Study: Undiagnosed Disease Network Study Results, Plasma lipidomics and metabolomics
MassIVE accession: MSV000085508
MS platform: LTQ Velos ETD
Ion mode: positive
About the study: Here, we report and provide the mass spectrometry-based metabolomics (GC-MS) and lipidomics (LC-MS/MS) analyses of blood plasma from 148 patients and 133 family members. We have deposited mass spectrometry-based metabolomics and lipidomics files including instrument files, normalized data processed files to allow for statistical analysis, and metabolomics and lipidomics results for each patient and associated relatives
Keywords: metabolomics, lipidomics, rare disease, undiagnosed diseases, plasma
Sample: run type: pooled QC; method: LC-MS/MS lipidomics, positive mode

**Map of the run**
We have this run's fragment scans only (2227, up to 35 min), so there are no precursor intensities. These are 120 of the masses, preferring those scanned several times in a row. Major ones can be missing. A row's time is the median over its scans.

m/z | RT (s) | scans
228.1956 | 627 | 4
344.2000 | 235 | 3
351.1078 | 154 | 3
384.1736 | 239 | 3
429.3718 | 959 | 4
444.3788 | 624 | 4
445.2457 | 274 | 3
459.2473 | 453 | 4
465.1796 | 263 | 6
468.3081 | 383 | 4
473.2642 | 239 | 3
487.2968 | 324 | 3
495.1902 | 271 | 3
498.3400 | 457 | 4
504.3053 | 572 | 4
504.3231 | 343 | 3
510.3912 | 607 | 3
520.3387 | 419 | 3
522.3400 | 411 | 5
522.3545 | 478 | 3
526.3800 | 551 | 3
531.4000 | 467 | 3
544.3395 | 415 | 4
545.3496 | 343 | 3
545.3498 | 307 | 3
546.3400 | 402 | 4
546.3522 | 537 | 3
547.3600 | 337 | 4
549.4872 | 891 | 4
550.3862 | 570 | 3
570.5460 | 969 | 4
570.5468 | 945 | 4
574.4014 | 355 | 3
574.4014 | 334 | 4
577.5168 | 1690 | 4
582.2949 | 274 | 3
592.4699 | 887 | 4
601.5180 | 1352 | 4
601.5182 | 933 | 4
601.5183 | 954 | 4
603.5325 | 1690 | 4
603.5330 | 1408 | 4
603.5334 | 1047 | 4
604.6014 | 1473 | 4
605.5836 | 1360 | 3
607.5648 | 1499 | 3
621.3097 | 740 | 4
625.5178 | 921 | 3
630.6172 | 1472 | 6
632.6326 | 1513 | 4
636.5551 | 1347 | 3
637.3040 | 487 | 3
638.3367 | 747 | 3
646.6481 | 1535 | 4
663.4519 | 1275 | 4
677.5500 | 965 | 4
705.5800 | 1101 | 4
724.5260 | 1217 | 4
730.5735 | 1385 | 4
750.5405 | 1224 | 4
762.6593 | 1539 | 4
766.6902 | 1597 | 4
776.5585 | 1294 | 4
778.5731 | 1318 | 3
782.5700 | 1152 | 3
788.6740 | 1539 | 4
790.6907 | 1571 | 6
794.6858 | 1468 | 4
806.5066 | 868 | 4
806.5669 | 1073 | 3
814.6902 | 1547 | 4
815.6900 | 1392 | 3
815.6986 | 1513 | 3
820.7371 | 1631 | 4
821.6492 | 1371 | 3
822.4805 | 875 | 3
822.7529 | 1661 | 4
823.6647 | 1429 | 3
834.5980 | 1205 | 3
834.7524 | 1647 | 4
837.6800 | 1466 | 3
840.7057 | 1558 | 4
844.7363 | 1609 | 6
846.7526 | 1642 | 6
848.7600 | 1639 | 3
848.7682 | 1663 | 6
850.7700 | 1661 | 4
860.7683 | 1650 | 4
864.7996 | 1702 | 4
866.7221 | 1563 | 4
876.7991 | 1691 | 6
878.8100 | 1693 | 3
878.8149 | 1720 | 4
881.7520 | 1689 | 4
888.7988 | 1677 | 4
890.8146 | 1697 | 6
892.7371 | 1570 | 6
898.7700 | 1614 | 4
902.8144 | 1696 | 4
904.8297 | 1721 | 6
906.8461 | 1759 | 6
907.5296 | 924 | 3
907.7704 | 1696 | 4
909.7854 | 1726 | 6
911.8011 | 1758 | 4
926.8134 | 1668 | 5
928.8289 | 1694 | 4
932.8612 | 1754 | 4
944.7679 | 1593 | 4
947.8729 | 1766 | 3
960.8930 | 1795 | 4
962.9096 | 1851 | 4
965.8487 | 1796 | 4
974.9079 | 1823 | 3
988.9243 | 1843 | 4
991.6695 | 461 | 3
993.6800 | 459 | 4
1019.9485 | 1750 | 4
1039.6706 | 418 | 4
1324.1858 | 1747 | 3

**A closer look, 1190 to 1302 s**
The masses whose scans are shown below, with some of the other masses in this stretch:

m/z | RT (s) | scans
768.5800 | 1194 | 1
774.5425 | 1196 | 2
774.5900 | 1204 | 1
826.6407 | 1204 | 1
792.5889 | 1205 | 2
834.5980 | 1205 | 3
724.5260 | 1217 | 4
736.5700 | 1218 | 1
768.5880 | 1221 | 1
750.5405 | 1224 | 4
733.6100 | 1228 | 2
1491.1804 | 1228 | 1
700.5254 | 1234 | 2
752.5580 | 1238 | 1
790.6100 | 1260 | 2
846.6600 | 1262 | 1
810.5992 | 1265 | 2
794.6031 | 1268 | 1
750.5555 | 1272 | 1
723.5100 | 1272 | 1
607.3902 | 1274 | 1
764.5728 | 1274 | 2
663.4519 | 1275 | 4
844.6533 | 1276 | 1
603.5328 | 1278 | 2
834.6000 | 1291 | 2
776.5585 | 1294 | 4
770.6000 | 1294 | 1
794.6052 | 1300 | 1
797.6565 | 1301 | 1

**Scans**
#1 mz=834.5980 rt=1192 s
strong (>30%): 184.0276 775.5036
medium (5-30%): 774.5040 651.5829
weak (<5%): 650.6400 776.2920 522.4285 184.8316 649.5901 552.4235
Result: Ion formula probably C48H85NO8P+. Estimated probability 0.59.
Peak assignments: m/z 184.0276 C8H9O3P+•; m/z 651.5829 C41H80O3P+

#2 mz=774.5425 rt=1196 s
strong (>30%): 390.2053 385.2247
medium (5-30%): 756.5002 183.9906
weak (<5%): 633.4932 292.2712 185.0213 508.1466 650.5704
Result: The ion is C45H77NO7P+. Estimated probability 0.97. Class: Glycerophospholipids. This scan alone may not settle the call.
Peak assignments: m/z 385.2247 C23H31NO4+•

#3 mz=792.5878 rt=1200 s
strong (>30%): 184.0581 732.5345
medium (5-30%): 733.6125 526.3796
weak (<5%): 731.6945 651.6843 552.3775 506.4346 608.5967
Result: Ion formula probably C46H83NO7P+.

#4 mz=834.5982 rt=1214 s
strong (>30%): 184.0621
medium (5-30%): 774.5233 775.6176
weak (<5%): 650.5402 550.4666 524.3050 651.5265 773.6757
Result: The ion is C48H85NO8P+. This scan alone may not settle the call.

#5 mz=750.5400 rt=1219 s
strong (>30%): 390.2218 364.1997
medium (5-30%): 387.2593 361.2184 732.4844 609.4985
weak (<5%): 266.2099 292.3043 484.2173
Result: Ion formula probably C43H77NO7P+. This scan alone may not settle the call.

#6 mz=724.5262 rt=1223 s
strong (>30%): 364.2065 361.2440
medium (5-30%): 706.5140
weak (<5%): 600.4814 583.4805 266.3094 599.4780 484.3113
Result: Ion formula probably C41H75NO7P+. This scan alone may not settle the call.

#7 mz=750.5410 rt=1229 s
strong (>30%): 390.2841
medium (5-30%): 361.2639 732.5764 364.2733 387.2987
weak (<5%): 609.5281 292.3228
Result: Ion formula probably C43H77NO7P+.

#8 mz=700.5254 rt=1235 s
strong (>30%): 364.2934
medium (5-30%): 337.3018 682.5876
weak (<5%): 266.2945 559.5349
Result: The ion is C39H75NO7P+. This scan alone may not settle the call. Much of the strong signal is not assigned to this ion.

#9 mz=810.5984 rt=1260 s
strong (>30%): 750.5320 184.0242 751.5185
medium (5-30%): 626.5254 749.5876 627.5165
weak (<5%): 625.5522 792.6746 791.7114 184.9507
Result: Ion formula probably C46H85NO8P+.

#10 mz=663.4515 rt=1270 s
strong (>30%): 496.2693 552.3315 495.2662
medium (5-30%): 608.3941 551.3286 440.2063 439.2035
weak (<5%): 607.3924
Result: [M+H]+ of C42H63O4P, probably Tris(2,4-di-tert-butylphenyl)phosphate, CC(C)(C)c1ccc(OP(=O)(Oc2ccc(C(C)(C)C)cc2C(C)(C)C)Oc2ccc(C(C)(C)C)cc2C(C)(C)C)c(C(C)(C)C)c1.

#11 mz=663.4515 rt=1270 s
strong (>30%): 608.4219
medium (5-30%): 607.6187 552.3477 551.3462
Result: The ion is C42H64O4P+. This scan alone may not settle the call.

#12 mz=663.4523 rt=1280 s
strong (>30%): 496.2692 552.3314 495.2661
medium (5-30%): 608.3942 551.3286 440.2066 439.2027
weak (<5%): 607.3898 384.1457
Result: [M+H]+ of C42H63O4P, probably Tris(2,4-di-tert-butylphenyl)phosphate, CC(C)(C)c1ccc(OP(=O)(Oc2ccc(C(C)(C)C)cc2C(C)(C)C)Oc2ccc(C(C)(C)C)cc2C(C)(C)C)c(C(C)(C)C)c1.

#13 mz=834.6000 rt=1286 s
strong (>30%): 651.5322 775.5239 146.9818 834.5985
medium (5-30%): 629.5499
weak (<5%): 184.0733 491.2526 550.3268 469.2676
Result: Ion formula probably C46H86NNaO8P+. Estimated probability 0.59. Class: Glycerophospholipids.
Peak assignments: m/z 146.9818 C2H5NaO4P+; m/z 775.5239 C43H77NaO8P+; m/z 834.5985 C46H86NNaO8P+ (precursor)

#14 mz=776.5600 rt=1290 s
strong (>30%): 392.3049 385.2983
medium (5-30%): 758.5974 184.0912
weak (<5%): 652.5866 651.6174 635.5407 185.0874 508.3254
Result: A weak lead: PE O-40:7, C45H78NO7P, [M+H]+. This scan alone may not settle the call. Estimated probability 0.65.
Peak assignments: m/z 385.2983 C25H39NO2+•

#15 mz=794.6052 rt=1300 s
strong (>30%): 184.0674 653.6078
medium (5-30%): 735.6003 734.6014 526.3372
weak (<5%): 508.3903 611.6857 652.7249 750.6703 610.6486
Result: Ion formula probably C46H85NO7P+.

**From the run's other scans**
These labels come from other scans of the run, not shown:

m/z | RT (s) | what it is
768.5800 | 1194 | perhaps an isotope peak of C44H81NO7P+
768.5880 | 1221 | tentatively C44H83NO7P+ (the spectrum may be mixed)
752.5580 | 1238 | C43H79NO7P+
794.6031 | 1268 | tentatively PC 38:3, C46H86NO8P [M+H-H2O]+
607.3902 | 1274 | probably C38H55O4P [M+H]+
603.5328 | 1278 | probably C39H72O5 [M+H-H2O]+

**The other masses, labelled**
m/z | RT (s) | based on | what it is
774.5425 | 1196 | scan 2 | probably C45H77NO7P+
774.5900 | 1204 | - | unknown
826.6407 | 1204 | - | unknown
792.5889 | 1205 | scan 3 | tentatively C46H83NO7P+
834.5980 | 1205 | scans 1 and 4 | tentatively C48H85NO8P+
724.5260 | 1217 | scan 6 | tentatively C41H75NO7P+
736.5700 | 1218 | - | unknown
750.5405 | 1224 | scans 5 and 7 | tentatively C43H77NO7P+
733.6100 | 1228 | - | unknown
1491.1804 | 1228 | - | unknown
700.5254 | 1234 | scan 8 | probably C39H75NO7P+ (the spectrum may be mixed)
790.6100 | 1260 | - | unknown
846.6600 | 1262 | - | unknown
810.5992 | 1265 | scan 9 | tentatively C46H85NO8P+
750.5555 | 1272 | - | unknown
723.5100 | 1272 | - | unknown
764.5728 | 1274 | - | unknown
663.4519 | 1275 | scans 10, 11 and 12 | likely Tris(2,4-di-tert-butylphenyl)phosphate, C42H63O4P [M+H]+, usually a lab contaminant
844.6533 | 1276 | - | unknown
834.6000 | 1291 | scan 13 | tentatively C46H86NNaO8P+
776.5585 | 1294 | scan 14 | tentatively PE O-40:7, C45H78NO7P [M+H]+
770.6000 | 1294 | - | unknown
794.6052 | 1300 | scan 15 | tentatively C46H85NO7P+
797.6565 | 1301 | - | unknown